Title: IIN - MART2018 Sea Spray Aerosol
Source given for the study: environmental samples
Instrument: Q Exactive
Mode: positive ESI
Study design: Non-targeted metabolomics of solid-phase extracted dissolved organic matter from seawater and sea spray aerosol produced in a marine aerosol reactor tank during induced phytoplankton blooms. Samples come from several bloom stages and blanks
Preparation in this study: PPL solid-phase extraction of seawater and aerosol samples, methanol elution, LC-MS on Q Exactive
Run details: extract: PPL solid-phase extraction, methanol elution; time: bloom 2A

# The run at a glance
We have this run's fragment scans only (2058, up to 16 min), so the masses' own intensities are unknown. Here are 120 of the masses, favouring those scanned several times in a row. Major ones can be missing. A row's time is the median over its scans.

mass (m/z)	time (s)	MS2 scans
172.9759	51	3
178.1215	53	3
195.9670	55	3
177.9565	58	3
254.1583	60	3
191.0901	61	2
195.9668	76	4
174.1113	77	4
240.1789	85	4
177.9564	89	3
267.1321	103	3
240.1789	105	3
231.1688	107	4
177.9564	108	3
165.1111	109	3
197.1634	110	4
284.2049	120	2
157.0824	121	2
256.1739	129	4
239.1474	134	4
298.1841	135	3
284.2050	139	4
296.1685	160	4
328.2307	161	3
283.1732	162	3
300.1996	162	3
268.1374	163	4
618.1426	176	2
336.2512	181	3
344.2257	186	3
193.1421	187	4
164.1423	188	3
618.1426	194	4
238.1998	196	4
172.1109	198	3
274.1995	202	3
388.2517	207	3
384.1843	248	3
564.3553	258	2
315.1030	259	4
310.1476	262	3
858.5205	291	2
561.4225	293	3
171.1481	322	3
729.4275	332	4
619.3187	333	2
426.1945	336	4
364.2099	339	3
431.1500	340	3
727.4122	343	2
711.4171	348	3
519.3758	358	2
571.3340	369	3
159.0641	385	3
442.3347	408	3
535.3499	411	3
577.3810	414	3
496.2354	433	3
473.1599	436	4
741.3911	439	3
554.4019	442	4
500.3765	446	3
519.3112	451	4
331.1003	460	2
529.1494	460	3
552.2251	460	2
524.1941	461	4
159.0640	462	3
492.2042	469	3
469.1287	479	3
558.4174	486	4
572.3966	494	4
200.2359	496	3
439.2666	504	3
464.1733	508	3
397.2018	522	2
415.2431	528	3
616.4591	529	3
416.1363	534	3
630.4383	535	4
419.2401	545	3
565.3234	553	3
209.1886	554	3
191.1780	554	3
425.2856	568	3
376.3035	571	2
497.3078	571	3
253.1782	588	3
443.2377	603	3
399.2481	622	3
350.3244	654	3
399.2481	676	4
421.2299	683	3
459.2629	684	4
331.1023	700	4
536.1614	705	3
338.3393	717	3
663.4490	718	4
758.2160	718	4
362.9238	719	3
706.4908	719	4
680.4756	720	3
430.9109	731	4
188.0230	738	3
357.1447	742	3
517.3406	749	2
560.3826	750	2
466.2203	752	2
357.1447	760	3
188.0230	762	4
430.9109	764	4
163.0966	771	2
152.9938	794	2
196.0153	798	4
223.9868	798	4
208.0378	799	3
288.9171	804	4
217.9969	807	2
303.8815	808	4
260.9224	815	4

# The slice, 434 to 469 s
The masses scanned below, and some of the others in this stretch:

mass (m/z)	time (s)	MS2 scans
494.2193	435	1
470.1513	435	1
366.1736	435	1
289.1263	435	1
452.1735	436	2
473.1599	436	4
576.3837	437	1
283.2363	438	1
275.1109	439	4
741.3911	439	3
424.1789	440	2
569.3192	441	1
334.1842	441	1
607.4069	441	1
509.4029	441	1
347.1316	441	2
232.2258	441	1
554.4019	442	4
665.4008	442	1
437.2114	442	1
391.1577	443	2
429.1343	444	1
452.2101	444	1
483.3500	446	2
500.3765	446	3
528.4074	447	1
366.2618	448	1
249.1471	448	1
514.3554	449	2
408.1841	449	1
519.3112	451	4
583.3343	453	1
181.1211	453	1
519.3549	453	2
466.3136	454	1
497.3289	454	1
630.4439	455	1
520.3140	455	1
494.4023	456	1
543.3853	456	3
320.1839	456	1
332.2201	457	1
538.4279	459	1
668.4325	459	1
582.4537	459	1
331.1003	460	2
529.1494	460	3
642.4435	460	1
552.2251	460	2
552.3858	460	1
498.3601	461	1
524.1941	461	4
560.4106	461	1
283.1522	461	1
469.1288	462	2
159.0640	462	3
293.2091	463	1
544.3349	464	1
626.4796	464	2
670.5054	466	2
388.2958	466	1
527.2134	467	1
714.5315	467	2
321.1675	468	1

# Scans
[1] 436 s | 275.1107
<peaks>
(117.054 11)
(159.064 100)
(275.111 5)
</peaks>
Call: Tentative composition C12H19O7+. Confidence 0.70.
Peak formulas, by exact mass:
- 117.054: C5H9O3+ (loss of C7H10O4)
- 159.064: C7H11O4+ (loss of C5H8O3)
- 275.111: C12H19O7+ (precursor)

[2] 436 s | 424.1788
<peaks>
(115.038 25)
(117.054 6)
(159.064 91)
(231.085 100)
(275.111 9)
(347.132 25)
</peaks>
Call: C17H30NO11+; most likely C17H26O11 as [M+NH4]+. No structure assigned. Confidence 0.99. Likely class: Carboxylic acids and derivatives.
Peak formulas, by exact mass:
- 115.038: C5H7O3+
- 117.054: C5H9O3+
- 159.064: C7H11O4+
- 231.085: C10H15O6+ (loss of C7H15NO5)
- 275.111: C12H19O7+ (loss of C5H11NO4)
- 347.132: C15H23O9+ (loss of C2H7NO2)

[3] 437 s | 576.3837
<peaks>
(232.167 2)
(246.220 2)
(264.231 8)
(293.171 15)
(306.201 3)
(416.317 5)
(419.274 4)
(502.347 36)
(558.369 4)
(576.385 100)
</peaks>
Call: C31H55NNaO7+; most likely C31H55NO7 as [M+Na]+. No structure assigned. Confidence 0.93.
Peak formulas, by exact mass:
- 232.167: C15H22NO+
- 246.220: C17H28N+
- 264.231: C17H30NO+
- 293.171: C15H26NaO4+
- 306.201: C16H29NNaO3+
- 419.274: C23H40NaO5+ (loss of C8H15NO2)
- 502.347: C28H49NNaO5+ (loss of C3H6O2)
- 576.385: C31H55NNaO7+ (precursor)

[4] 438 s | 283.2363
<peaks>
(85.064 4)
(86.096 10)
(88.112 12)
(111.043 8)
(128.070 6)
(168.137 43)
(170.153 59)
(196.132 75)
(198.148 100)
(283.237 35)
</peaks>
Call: Composition C16H31N2O2+; not identified further. Confidence 0.99.
Peak formulas, by exact mass:
- 85.064: C5H9O+ (loss of C11H22N2O)
- 86.096: C5H12N+ (loss of C11H19NO2)
- 88.112: C5H14N+ (loss of C11H17NO2)
- 111.043: C6H7O2+ (loss of C10H24N2)
- 128.070: C6H10NO2+ (loss of C10H21N)
- 168.137: C10H18NO+ (loss of C6H13NO)
- 170.153: C10H20NO+ (loss of C6H11NO)
- 196.132: C11H18NO2+ (loss of C5H13N)
- 198.148: C11H20NO2+ (loss of C5H11N)
- 283.237: C16H31N2O2+ (precursor)

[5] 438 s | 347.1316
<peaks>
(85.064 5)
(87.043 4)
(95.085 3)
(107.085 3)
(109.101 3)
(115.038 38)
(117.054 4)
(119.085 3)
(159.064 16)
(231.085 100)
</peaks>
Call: Tentative composition C15H23O9+. Confidence 0.68.
Peak formulas, by exact mass:
- 85.064: C5H9O+
- 115.038: C5H7O3+
- 159.064: C7H11O4+ (loss of C8H12O5)
- 231.085: C10H15O6+ (loss of C5H8O3)

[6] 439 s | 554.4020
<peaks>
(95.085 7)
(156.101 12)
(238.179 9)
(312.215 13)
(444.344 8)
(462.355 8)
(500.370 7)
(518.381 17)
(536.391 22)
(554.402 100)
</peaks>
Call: Elutes with scan 3, and the two masses fit one molecule, C31H55NO7, as [M+Na]+ there and [M+H]+ here. The ion is then C31H56NO7+.
Peak formulas, by exact mass:
- 95.085: C7H11+
- 156.101: C8H14NO2+
- 238.179: C14H24NO2+
- 312.215: C17H30NO4+
- 444.344: C28H46NO3+
- 462.355: C28H48NO4+ (loss of C3H8O3)
- 500.370: C31H50NO4+ (loss of 3 H2O)
- 518.381: C31H52NO5+ (loss of 2 H2O)
- 536.391: C31H54NO6+ (loss of H2O)
- 554.402: C31H56NO7+ (precursor)

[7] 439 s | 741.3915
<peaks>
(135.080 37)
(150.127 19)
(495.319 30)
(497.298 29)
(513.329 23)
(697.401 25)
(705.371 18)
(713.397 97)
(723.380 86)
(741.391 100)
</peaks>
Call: Losses from the precursor: H2O to 723.380, CO to 713.397, 2 H2O to 705.371, CO2 to 697.401. Ranked ion formulas (unconfirmed): C40H57N2O11+, score 0.71. If right, neutral C40H56N2O11, [M+H]+. Under C40H57N2O11+: fragment formulas: 723.380 C40H55N2O10+, 713.397 C39H57N2O10+, 705.371 C40H53N2O9+, 697.401 C39H57N2O9+, 513.329 C30H45N2O5+, 497.298 C29H41N2O5+, 495.319 C30H43N2O4+, 150.127 C10H16N+, 135.080 C9H11O+.

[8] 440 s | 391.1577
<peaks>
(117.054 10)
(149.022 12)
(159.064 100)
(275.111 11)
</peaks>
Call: Tentative composition C17H27O10+. This ion alone may not settle the call. Confidence 0.83.
Peak formulas, by exact mass:
- 117.054: C5H9O3+
- 149.022: C8H5O3+
- 159.064: C7H11O4+
- 275.111: C12H19O7+ (loss of C5H8O3)

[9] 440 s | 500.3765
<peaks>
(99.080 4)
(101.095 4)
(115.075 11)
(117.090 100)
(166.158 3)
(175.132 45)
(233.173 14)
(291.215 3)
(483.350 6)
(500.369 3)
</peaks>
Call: Likely PPG (8), CC(O)COC(C)COC(C)COC(C)COC(C)COC(C)COC(C)COC(C)CO (C24H50O9, [M+NH4]+). Confidence 0.77. Likely class: Organooxygen compounds.
Structure candidates for C24H50O9 [M+NH4]+, most likely first:
- PPG (8), CC(O)COC(C)COC(C)COC(C)COC(C)COC(C)COC(C)COC(C)CO 77%
- OCCCOCCCOCCCOCCCOCCCOCCCOCCCOCCCO 5%
- CC(O)COC(C)COC(C)COC(C)COCC(C)OCC(C)OCC(C)OCC(C)O 4%
- something else 14%
Peak formulas, by exact mass:
- 99.080: C6H11O+
- 101.095: C6H13O+
- 115.075: C6H11O2+
- 117.090: C6H13O2+
- 175.132: C9H19O3+
- 233.173: C12H25O4+
- 483.350: C24H51O9+ (loss of NH3)

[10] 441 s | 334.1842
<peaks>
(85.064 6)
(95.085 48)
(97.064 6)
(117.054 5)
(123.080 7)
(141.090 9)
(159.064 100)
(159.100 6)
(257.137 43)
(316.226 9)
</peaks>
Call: Tentative composition C15H28NO7+.
Peak formulas, by exact mass:
- 85.064: C5H9O+
- 95.085: C7H11+
- 97.064: C6H9O+
- 117.054: C5H9O3+
- 123.080: C8H11O+
- 141.090: C8H13O2+ (loss of C7H15NO5)
- 159.064: C7H11O4+ (loss of C8H17NO3)
- 159.100: C8H15O3+ (loss of C7H13NO4)
- 257.137: C13H21O5+ (loss of C2H7NO2)

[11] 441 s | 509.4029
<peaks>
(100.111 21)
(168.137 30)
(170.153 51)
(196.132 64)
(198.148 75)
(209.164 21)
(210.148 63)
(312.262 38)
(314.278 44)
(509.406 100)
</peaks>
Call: C28H53N4O4+ fits the precursor's mass; [M+H]+ of C28H52N4O4. Structure not assigned.
Peak formulas, by exact mass:
- 100.111: C6H14N+
- 168.137: C10H18NO+
- 170.153: C10H20NO+
- 196.132: C11H18NO2+
- 198.148: C11H20NO2+
- 209.164: C12H21N2O+
- 210.148: C12H20NO2+
- 312.262: C17H34N3O2+ (loss of C11H19NO2)
- 314.278: C17H36N3O2+ (loss of C11H17NO2)
- 509.406: C28H53N4O4+ (precursor)

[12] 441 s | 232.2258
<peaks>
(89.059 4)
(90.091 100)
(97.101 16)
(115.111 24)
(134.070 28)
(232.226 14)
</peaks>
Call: Tentative composition C13H30NO2+. Confidence 0.85.
Structure candidates for C13H26O2 [M+NH4]+, most likely first:
- 12-methoxydodecan-2-one, COCCCCCCCCCCC(C)=O 14%
- 11-ethoxyundecan-2-one, CCOCCCCCCCCCC(C)=O 4%
- Methyl laurate, CCCCCCCCCCCC(=O)OC 3%
- something else 79%
Peak formulas, by exact mass:
- 90.091: C4H12NO+ (loss of C9H18O)
- 97.101: C7H13+
- 115.111: C7H15O+ (loss of C6H15NO)
- 232.226: C13H30NO2+ (precursor)

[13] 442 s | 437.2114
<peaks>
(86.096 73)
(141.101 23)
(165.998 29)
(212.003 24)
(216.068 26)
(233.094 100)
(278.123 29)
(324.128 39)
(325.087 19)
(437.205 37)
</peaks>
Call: By mass alone: 141.101 C7H13N2O+, 86.096 C5H12N+. Possible markers: 86.096 (leucine or isoleucine immonium). Ranked ion formulas (unconfirmed): C19H29N6O6+, score 0.25.

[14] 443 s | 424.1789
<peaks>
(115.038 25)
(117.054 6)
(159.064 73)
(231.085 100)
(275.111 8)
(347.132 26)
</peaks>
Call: C17H30NO11+; most likely C17H26O11 as [M+NH4]+. No structure assigned. Confidence 0.99. Likely class: Carboxylic acids and derivatives.
Peak formulas, by exact mass:
- 115.038: C5H7O3+
- 117.054: C5H9O3+
- 159.064: C7H11O4+
- 231.085: C10H15O6+ (loss of C7H15NO5)
- 275.111: C12H19O7+ (loss of C5H11NO4)
- 347.132: C15H23O9+ (loss of C2H7NO2)

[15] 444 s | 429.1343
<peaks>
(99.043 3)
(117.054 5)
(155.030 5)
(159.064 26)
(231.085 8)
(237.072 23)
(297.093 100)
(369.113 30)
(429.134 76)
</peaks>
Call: Appears at about the same time as scan 2, and the two masses fit one molecule, C17H26O11, as [M+NH4]+ there and [M+Na]+ here. So this ion is probably C17H26NaO11+.
Peak formulas, by exact mass:
- 117.054: C5H9O3+
- 155.030: C5H8NaO4+
- 159.064: C7H11O4+
- 231.085: C10H15O6+ (loss of C7H11NaO5)
- 237.072: C10H14NaO5+ (loss of C7H12O6)
- 297.093: C12H18NaO7+ (loss of C5H8O4)
- 369.113: C15H22NaO9+ (loss of C2H4O2)
- 429.134: C17H26NaO11+ (precursor)

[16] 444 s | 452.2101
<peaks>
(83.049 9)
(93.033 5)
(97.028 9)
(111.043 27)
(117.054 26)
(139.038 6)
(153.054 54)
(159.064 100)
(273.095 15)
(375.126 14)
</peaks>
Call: C19H34NO11+; most likely C19H30O11 as [M+NH4]+. No structure assigned. Confidence 0.97. Likely class: Carboxylic acids and derivatives.
Structure candidates for C19H30O11 [M+NH4]+, most likely first:
- (2,3,4,5-tetraacetyloxy-6-propan-2-yloxyhexyl) acetate, CC(=O)OCC(OC(C)=O)C(OC(C)=O)C(OC(C)=O)C(COC(C)C)OC(C)=O 10%
- something else 90%
Peak formulas, by exact mass:
- 83.049: C5H7O+
- 93.033: C6H5O+
- 97.028: C5H5O2+
- 111.043: C6H7O2+
- 117.054: C5H9O3+
- 139.038: C7H7O3+
- 153.054: C8H9O3+
- 159.064: C7H11O4+
- 273.095: C12H17O7+ (loss of C7H17NO4)
- 375.126: C16H23O10+

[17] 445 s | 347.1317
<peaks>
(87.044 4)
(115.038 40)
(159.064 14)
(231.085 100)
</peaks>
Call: Tentative composition C15H23O9+. Confidence 0.68.
Peak formulas, by exact mass:
- 115.038: C5H7O3+
- 159.064: C7H11O4+ (loss of C8H12O5)
- 231.085: C10H15O6+ (loss of C5H8O3)

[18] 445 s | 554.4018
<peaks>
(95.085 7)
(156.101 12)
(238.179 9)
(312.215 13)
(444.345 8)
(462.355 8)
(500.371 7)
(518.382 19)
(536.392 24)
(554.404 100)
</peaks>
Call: Appears at about the same time as scan 3, and together they fit one molecule, C31H55NO7, as [M+Na]+ there and [M+H]+ here. So this ion is probably C31H56NO7+.
Peak formulas, by exact mass:
- 95.085: C7H11+
- 156.101: C8H14NO2+
- 238.179: C14H24NO2+
- 312.215: C17H30NO4+
- 444.345: C28H46NO3+
- 462.355: C28H48NO4+ (loss of C3H8O3)
- 500.371: C31H50NO4+ (loss of 3 H2O)
- 518.382: C31H52NO5+ (loss of 2 H2O)
- 536.392: C31H54NO6+ (loss of H2O)
- 554.404: C31H56NO7+ (precursor)

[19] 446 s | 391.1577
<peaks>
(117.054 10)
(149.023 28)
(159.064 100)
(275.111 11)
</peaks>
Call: Tentative composition C17H27O10+. This ion alone may not settle the call. Confidence 0.89.
Peak formulas, by exact mass:
- 117.054: C5H9O3+
- 149.023: C8H5O3+
- 159.064: C7H11O4+
- 275.111: C12H19O7+ (loss of C5H8O3)

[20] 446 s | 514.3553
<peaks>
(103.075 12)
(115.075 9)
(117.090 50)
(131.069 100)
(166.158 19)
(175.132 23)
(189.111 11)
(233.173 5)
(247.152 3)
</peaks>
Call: C24H52NO10+; most likely C24H48O10 as [M+NH4]+. No structure assigned. Confidence 0.95. Likely class: Organooxygen compounds.
Structure candidates for C24H48O10 [M+NH4]+, most likely first:
- CC(O)COC(C)COC(C)COC(C)COC(C)COC(C)COC(C)COC(C)C(=O)O (in silico) 13%
- CC(O)COC(C)COC(C)COC(C)COC(C)COC(C)COC(C)COCCC(=O)O 10%
- CC(O)COC(C)COC(C)COC(C)C(=O)OC(C)COC(C)COC(C)COC(C)CO 4%
- something else 73%
Peak formulas, by exact mass:
- 103.075: C5H11O2+
- 115.075: C6H11O2+
- 117.090: C6H13O2+
- 131.069: C6H11O3+
- 166.158: C11H20N+
- 175.132: C9H19O3+
- 189.111: C9H17O4+
- 233.173: C12H25O4+

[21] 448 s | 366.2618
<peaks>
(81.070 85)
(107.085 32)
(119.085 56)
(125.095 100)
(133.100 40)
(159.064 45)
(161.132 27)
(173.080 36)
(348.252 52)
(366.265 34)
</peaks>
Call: C21H36NO4+; most likely C21H35NO4 as [M+H]+. No structure assigned. Confidence 0.82.
Peak formulas, by exact mass:
- 81.070: C6H9+
- 107.085: C8H11+
- 119.085: C9H11+
- 125.095: C8H13O+
- 133.100: C10H13+
- 159.064: C7H11O4+
- 161.132: C12H17+
- 173.080: C8H13O4+ (loss of C13H23N)
- 348.252: C21H34NO3+ (loss of H2O)
- 366.265: C21H36NO4+ (precursor)

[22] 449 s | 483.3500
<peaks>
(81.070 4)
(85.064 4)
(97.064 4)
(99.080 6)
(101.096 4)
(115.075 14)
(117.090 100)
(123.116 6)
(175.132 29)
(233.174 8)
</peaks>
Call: Comes out with scan 9, and the two masses fit one molecule, C24H50O9, as [M+NH4]+ there and [M+H]+ here. Likely PPG (8), CC(O)COC(C)COC(C)COC(C)COC(C)COC(C)COC(C)COC(C)CO or a close isomer (C24H50O9, [M+H]+). Confidence 0.90. Likely class: Organooxygen compounds.
Structure candidates for C24H50O9 [M+H]+, most likely first:
- PPG (8), CC(O)COC(C)COC(C)COC(C)COC(C)COC(C)COC(C)COC(C)CO 33%
- CC(O)COC(C)COC(C)COC(C)COCC(C)OCC(C)OCC(C)OCC(C)O 6%
- something else 61%
Peak formulas, by exact mass:
- 81.070: C6H9+
- 99.080: C6H11O+
- 115.075: C6H11O2+
- 117.090: C6H13O2+
- 123.116: C9H15+
- 175.132: C9H19O3+
- 233.174: C12H25O4+

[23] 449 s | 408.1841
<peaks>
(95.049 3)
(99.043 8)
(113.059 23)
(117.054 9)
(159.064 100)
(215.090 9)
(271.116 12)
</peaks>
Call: C17H30NO10+; most likely C17H26O10 as [M+NH4]+. No structure assigned. Confidence 0.99.
Peak formulas, by exact mass:
- 99.043: C5H7O2+
- 113.059: C6H9O2+
- 117.054: C5H9O3+
- 159.064: C7H11O4+
- 215.090: C10H15O5+ (loss of C7H15NO5)
- 271.116: C13H19O6+ (loss of C4H11NO4)

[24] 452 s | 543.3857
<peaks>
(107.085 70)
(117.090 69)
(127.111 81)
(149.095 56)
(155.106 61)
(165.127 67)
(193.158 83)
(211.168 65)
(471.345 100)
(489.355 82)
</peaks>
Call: C30H55O8+; most likely C30H54O8 as [M+H]+. No structure assigned. Confidence 0.91. Likely class: Prenol lipids.
Peak formulas, by exact mass:
- 107.085: C8H11+
- 117.090: C6H13O2+
- 127.111: C8H15O+
- 149.095: C10H13O+
- 155.106: C9H15O2+
- 165.127: C11H17O+
- 193.158: C13H21O+
- 211.168: C13H23O2+
- 471.345: C30H47O4+
- 489.355: C30H49O5+ (loss of 3 H2O)

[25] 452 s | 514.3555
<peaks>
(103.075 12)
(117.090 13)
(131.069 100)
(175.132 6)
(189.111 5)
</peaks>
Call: C24H52NO10+; most likely C24H48O10 as [M+NH4]+. No structure assigned. Confidence 0.98. Likely class: Organooxygen compounds.
Structure candidates for C24H48O10 [M+NH4]+, most likely first:
- CC(O)COC(C)COC(C)COC(C)COC(C)COC(C)COC(C)COC(C)C(=O)O (in silico) 13%
- CC(O)COC(C)COC(C)COC(C)COC(C)COC(C)COC(C)COCCC(=O)O 10%
- CC(O)COC(C)COC(C)COC(C)C(=O)OC(C)COC(C)COC(C)COC(C)CO 4%
- something else 73%
Peak formulas, by exact mass:
- 103.075: C5H11O2+
- 117.090: C6H13O2+
- 131.069: C6H11O3+
- 175.132: C9H19O3+
- 189.111: C9H17O4+

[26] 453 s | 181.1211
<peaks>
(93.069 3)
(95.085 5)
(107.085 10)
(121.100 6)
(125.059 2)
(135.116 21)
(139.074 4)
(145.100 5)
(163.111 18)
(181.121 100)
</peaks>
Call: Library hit: Dihydroactinidiolide; C11H16O2; [M+H]+; C1(C)(C)CCCC2(C)OC(=O)C=C12. Belongs to Organoheterocyclic compounds > Benzofurans.
Peak formulas, by exact mass:
- 93.069: C7H9+ (loss of C4H8O2)
- 95.085: C7H11+ (loss of C4H6O2)
- 107.085: C8H11+ (loss of C3H6O2)
- 121.100: C9H13+ (loss of C2H4O2)
- 125.059: C7H9O2+ (loss of C4H8)
- 135.116: C10H15+ (loss of CH2O2)
- 139.074: C8H11O2+ (loss of C3H6)
- 145.100: C11H13+ (loss of 2 H2O)
- 163.111: C11H15O+ (loss of H2O)
- 181.121: C11H17O2+ (precursor)

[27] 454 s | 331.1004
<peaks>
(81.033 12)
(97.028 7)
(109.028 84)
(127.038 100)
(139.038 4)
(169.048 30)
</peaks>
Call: Composition C14H19O9+; not identified further. Confidence 1.00. Likely class: Carboxylic acids and derivatives.
Structure candidates for C14H20O10 [M+H-H2O]+, most likely first:
- CC(=O)OCC1OC(O)C(OC(C)=O)C(OC(C)=O)C1OC(C)=O 18%
- something else 82%
Peak formulas, by exact mass:
- 81.033: C5H5O+
- 97.028: C5H5O2+
- 109.028: C6H5O2+
- 127.038: C6H7O3+
- 139.038: C7H7O3+ (loss of C7H12O6)
- 169.048: C8H9O4+ (loss of C6H10O5)

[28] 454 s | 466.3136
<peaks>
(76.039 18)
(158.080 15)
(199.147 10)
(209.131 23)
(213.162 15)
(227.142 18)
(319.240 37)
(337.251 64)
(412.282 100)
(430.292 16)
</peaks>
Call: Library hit: glycocholic acid; C26H43NO6; [M+H]+; CC(CCC(=O)NCC(=O)O)C1CCC2C3C(O)CC4CC(O)CCC4(C)C3CC(O)C12C. Compound class: Steroids and steroid derivatives.
Peak formulas, by exact mass:
- 76.039: C2H6NO2+
- 158.080: C7H12NO3+ (*C(C)CCC(=O)NCC(=O)O)
- 199.147: C15H19+
- 209.131: C16H17+
- 213.162: C16H21+
- 227.142: C16H19O+
- 319.240: C24H31+
- 337.251: C24H33O+
- 412.282: C26H38NO3+ (loss of 3 H2O)
- 430.292: C26H40NO4+ (loss of 2 H2O)

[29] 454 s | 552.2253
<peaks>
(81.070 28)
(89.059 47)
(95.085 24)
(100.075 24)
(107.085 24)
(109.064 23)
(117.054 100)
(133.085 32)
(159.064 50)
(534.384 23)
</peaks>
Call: Formula only (level 4): ion C23H38NO14+; adduct uncertain.
Peak formulas, by exact mass:
- 81.070: C6H9+
- 89.059: C4H9O2+
- 95.085: C7H11+
- 107.085: C8H11+
- 109.064: C7H9O+
- 117.054: C5H9O3+
- 133.085: C6H13O3+
- 159.064: C7H11O4+

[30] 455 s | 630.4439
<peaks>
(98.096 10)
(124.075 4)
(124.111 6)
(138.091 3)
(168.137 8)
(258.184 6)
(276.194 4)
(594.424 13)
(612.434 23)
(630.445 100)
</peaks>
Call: C36H60N3O6+; most likely C36H59N3O6 as [M+H]+. No structure assigned. Confidence 0.88.
Peak formulas, by exact mass:
- 98.096: C6H12N+
- 124.075: C7H10NO+
- 124.111: C8H14N+
- 138.091: C8H12NO+
- 168.137: C10H18NO+
- 258.184: C17H24NO+
- 276.194: C17H26NO2+
- 594.424: C36H56N3O4+ (loss of 2 H2O)
- 612.434: C36H58N3O5+ (loss of H2O)
- 630.445: C36H60N3O6+ (precursor)

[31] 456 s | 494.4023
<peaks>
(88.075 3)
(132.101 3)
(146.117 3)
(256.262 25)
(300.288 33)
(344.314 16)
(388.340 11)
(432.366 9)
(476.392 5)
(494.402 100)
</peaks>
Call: C26H56NO7+; most likely C26H55NO7 as [M+H]+. No structure assigned. Confidence 0.93.
Structure candidates for C26H55NO7 [M+H]+, most likely first:
- CCCCCCCCCCCCN(CCOCCOCCO)CCOCCOCCOCCO (in silico) 22%
- something else 78%
Peak formulas, by exact mass:
- 88.075: C4H10NO+
- 132.101: C6H14NO2+
- 146.117: C7H16NO2+
- 256.262: C16H34NO+
- 300.288: C18H38NO2+ (loss of C8H18O5)
- 344.314: C20H42NO3+ (loss of C6H14O4)
- 388.340: C22H46NO4+ (loss of C4H10O3)
- 432.366: C24H50NO5+ (loss of C2H6O2)
- 476.392: C26H54NO6+ (loss of H2O)
- 494.402: C26H56NO7+ (precursor)

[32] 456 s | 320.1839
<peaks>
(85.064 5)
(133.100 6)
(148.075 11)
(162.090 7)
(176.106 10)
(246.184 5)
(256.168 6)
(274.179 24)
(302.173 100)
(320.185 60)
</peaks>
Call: Composition C18H26NO4+; not identified further. Confidence 1.00.
Peak formulas, by exact mass:
- 85.064: C5H9O+
- 133.100: C10H13+ (loss of C8H13NO4)
- 148.075: C9H10NO+ (loss of C9H16O3)
- 162.090: C10H12NO+ (loss of C8H14O3)
- 176.106: C11H14NO+ (loss of C7H12O3)
- 246.184: C16H24NO+ (loss of C2H2O3)
- 256.168: C17H22NO+ (loss of CH2O2 + H2O)
- 274.179: C17H24NO2+ (loss of CH2O2)
- 302.173: C18H24NO3+ (loss of H2O)
- 320.185: C18H26NO4+ (precursor)

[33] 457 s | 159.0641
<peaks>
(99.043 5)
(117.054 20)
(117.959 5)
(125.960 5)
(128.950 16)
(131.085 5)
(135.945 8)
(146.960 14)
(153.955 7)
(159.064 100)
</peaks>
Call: Composition C7H11O4+; not identified further. Possibly formed in the source.

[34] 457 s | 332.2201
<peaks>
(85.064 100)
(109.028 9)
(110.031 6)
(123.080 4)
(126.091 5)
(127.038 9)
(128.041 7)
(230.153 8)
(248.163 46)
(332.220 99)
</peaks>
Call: Composition C20H30NO3+; not identified further. Confidence 1.00.
Peak formulas, by exact mass:
- 85.064: C5H9O+
- 109.028: C6H5O2+
- 123.080: C8H11O+
- 126.091: C7H12NO+
- 127.038: C6H7O3+
- 230.153: C15H20NO+ (loss of C5H10O2)
- 248.163: C15H22NO2+ (loss of C5H8O)
- 332.220: C20H30NO3+ (precursor)

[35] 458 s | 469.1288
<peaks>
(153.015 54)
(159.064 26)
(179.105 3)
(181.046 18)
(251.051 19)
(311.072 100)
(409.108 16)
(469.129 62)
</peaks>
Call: C19H26NaO12+; most likely C19H26O12 as [M+Na]+. No structure assigned. Confidence 0.99. Likely class: Carboxylic acids and derivatives.
Peak formulas, by exact mass:
- 153.015: C5H6NaO4+
- 159.064: C7H11O4+
- 181.046: C7H10NaO4+
- 251.051: C10H12NaO6+
- 311.072: C12H16NaO8+ (loss of C7H10O4)
- 409.108: C17H22NaO10+ (loss of C2H4O2)
- 469.129: C19H26NaO12+ (precursor)

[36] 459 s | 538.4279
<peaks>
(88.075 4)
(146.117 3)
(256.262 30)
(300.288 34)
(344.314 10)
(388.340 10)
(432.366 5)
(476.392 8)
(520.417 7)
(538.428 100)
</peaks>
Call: Tentative composition C28H60NO8+. Confidence 0.69.
Structure candidates for C28H59NO8 [M+H]+, most likely first:
- CCCCCCCCCCCCN(CCOCCOCCOCCO)CCOCCOCCOCCO 20%
- CCCCCCCCCCCCN(CCOCCO)CCOCCOCCOCCOCCOCCO (in silico) 6%
- something else 74%
Peak formulas, by exact mass:
- 88.075: C4H10NO+
- 146.117: C7H16NO2+
- 256.262: C16H34NO+
- 300.288: C18H38NO2+
- 344.314: C20H42NO3+ (loss of C8H18O5)
- 388.340: C22H46NO4+ (loss of C6H14O4)
- 432.366: C24H50NO5+ (loss of C4H10O3)
- 476.392: C26H54NO6+ (loss of C2H6O2)
- 520.417: C28H58NO7+ (loss of H2O)
- 538.428: C28H60NO8+ (precursor)

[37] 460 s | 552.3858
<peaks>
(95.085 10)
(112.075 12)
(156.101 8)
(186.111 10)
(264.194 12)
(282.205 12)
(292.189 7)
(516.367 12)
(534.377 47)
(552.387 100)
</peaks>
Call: Composition C31H54NO7+; not identified further. Confidence 0.97.
Peak formulas, by exact mass:
- 95.085: C7H11+
- 112.075: C6H10NO+
- 156.101: C8H14NO2+
- 186.111: C9H16NO3+
- 264.194: C16H26NO2+
- 282.205: C16H28NO3+
- 292.189: C17H26NO3+
- 516.367: C31H50NO5+ (loss of 2 H2O)
- 534.377: C31H52NO6+ (loss of H2O)
- 552.387: C31H54NO7+ (precursor)

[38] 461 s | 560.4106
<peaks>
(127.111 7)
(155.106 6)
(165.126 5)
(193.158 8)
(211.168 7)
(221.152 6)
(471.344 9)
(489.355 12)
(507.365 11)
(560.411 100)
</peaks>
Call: By mass alone: 165.126 C11H17O+, 155.106 C9H15O2+, 127.111 C8H15O+. Ranked ion formulas (unconfirmed): C30H58NO8+, score 0.26.

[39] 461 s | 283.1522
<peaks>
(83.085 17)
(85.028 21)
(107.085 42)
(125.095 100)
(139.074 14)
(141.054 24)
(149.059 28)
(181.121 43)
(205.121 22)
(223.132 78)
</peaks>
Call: Composition C15H23O5+; not identified further. Confidence 1.00.
Peak formulas, by exact mass:
- 83.085: C6H11+
- 85.028: C4H5O2+ (loss of C11H18O3)
- 107.085: C8H11+ (loss of C7H12O5)
- 125.095: C8H13O+ (loss of C7H10O4)
- 139.074: C8H11O2+ (loss of C7H12O3)
- 141.054: C7H9O3+ (loss of C8H14O2)
- 149.059: C9H9O2+ (loss of C6H14O3)
- 181.121: C11H17O2+ (loss of C4H6O3)
- 205.121: C13H17O2+ (loss of C2H6O3)
- 223.132: C13H19O3+ (loss of C2H4O2)

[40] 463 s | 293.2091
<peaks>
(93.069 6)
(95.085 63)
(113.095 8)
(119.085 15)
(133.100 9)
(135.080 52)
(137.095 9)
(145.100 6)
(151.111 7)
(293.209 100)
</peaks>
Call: Composition C18H29O3+; not identified further. Confidence 1.00.
Peak formulas, by exact mass:
- 93.069: C7H9+
- 95.085: C7H11+ (loss of C11H18O3)
- 113.095: C7H13O+ (loss of C11H16O2)
- 119.085: C9H11+ (loss of C9H18O3)
- 133.100: C10H13+ (loss of C8H16O3)
- 135.080: C9H11O+ (loss of C9H18O2)
- 137.095: C9H13O+ (loss of C9H16O2)
- 145.100: C11H13+ (loss of C7H16O3)
- 151.111: C10H15O+ (loss of C8H14O2)
- 293.209: C18H29O3+ (precursor)

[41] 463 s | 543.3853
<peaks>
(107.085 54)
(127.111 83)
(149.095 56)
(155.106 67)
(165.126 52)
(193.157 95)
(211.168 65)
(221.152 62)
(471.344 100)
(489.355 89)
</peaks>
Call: C30H55O8+; most likely C30H54O8 as [M+H]+. No structure assigned. Confidence 0.93. Likely class: Prenol lipids.
Peak formulas, by exact mass:
- 107.085: C8H11+
- 127.111: C8H15O+
- 149.095: C10H13O+
- 155.106: C9H15O2+
- 165.126: C11H17O+
- 193.157: C13H21O+
- 211.168: C13H23O2+
- 221.152: C14H21O2+
- 471.344: C30H47O4+
- 489.355: C30H49O5+ (loss of 3 H2O)

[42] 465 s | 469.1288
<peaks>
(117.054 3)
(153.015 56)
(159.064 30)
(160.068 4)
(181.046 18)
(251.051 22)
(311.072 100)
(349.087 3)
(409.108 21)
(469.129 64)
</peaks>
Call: C19H26NaO12+; most likely C19H26O12 as [M+Na]+. No structure assigned. Confidence 0.99. Likely class: Carboxylic acids and derivatives.
Peak formulas, by exact mass:
- 153.015: C5H6NaO4+
- 159.064: C7H11O4+
- 181.046: C7H10NaO4+
- 251.051: C10H12NaO6+
- 311.072: C12H16NaO8+ (loss of C7H10O4)
- 409.108: C17H22NaO10+ (loss of C2H4O2)
- 469.129: C19H26NaO12+ (precursor)

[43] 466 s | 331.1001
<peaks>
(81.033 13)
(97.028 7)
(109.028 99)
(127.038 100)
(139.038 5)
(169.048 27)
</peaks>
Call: Composition C14H19O9+; not identified further. Confidence 1.00. Likely class: Carboxylic acids and derivatives.
Structure candidates for C14H20O10 [M+H-H2O]+, most likely first:
- CC(=O)OCC1OC(O)C(OC(C)=O)C(OC(C)=O)C1OC(C)=O 18%
- something else 82%
Peak formulas, by exact mass:
- 81.033: C5H5O+
- 97.028: C5H5O2+
- 109.028: C6H5O2+
- 127.038: C6H7O3+
- 139.038: C7H7O3+ (loss of C7H12O6)
- 169.048: C8H9O4+ (loss of C6H10O5)

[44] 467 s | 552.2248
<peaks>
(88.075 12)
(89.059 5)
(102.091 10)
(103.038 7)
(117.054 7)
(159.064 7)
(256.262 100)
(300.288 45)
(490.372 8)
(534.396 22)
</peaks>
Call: Ranked ion formulas (unconfirmed): C23H38NO14+, score 0.80. Under C23H38NO14+: peaks explained: 256.262 C16H34NO+, 159.064 C7H11O4+, 117.054 C5H9O3+, 103.038 C4H7O3+, 89.059 C4H9O2+.

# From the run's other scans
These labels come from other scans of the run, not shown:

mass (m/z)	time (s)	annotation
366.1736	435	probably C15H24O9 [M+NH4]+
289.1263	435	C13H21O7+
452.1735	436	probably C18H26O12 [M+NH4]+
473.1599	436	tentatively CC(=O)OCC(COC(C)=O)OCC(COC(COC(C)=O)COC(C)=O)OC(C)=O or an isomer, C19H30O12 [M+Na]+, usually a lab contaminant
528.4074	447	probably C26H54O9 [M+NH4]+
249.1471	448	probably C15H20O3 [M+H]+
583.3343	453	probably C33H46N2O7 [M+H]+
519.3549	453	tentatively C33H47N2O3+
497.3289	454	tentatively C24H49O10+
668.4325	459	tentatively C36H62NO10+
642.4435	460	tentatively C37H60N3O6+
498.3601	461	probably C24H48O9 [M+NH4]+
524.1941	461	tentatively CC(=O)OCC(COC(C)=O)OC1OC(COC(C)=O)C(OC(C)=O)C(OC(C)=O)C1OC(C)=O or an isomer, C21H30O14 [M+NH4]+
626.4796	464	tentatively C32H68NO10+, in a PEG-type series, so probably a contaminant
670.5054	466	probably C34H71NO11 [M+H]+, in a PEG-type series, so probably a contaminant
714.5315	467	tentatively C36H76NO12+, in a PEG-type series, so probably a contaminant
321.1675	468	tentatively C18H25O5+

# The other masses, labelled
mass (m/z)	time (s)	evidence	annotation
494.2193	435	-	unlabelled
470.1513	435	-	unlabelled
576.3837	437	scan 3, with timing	probably [M+Na]+ of the molecule that gives 554.4019 (C31H55NO7)
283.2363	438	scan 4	C16H31N2O2+
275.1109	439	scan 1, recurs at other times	tentatively C12H19O7+ (perhaps background, or a peak's tail)
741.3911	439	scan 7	unlabelled
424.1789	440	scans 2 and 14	probably C17H26O11 [M+NH4]+
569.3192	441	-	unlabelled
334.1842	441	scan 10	tentatively C15H28NO7+
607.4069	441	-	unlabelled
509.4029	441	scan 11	probably C28H52N4O4 [M+H]+
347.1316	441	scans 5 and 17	tentatively C15H23O9+
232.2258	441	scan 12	tentatively C13H30NO2+
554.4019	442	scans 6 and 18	probably C31H55NO7 [M+H]+
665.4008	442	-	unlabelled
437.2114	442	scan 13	unlabelled
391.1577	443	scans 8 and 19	tentatively C17H27O10+
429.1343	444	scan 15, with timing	probably [M+Na]+ of the molecule that gives 424.1789 (C17H26O11)
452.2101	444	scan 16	probably C19H30O11 [M+NH4]+
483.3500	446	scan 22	likely PPG (8) or an isomer, C24H50O9 [M+H]+, usually a lab contaminant
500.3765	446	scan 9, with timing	probably [M+NH4]+ of the molecule that gives 483.3500 (likely PPG (8) or an isomer), usually a lab contaminant
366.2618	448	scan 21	probably C21H35NO4 [M+H]+
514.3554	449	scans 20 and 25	probably C24H48O10 [M+NH4]+
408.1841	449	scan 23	probably C17H26O10 [M+NH4]+
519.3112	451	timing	probably [M+Na]+ of the molecule that gives 514.3554 (C24H48O10)
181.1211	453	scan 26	putatively Dihydroactinidiolide, C11H16O2 [M+H]+
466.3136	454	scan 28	putatively glycocholic acid, C26H43NO6 [M+H]+
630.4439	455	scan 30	probably C36H59N3O6 [M+H]+
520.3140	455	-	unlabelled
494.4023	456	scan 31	probably C26H55NO7 [M+H]+, in a PEG-type series, so probably a contaminant
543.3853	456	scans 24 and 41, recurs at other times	probably C30H54O8 [M+H]+ (perhaps background, or a peak's tail)
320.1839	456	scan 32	C18H26NO4+
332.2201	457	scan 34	C20H30NO3+
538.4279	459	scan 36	tentatively C28H60NO8+, in a PEG-type series, so probably a contaminant
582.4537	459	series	likely an ethoxylated polymer, one of a series 44.026 Da apart in neutral mass
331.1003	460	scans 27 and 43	C14H19O9+
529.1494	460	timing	probably [M+Na]+ of the molecule that gives 524.1941 (C21H30O14)
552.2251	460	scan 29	C23H38NO14+
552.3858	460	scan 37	C31H54NO7+
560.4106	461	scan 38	unlabelled
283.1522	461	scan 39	C15H23O5+
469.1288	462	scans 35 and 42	probably C19H26O12 [M+Na]+
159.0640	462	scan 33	probably C7H11O4+
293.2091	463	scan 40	C18H29O3+
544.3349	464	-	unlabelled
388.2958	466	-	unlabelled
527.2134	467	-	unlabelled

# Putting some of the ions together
- At 440 s, 2 masses probably come from one molecule, C17H26O11: 424.1789 [M+NH4]+ and 429.1343 [M+Na]+.
- At 442 s, 2 masses probably come from one molecule, C31H55NO7: 554.4019 [M+H]+ and 576.3837 [M+Na]+.
- At 446 s, 2 masses probably come from one molecule, likely PPG (8) or an isomer (C24H50O9), usually a lab contaminant: 483.3500 [M+H]+ and 500.3765 [M+NH4]+.
- At 449 s, 2 masses probably come from one molecule, C24H48O10: 514.3554 [M+NH4]+ and 519.3112 [M+Na]+.
- At 461 s, 2 masses probably come from one molecule, tentatively CC(=O)OCC(COC(C)=O)OC1OC(COC(C)=O)C(OC(C)=O)C(OC(C)=O)C1OC(C)=O or an isomer (C21H30O14): 524.1941 [M+NH4]+ and 529.1494 [M+Na]+.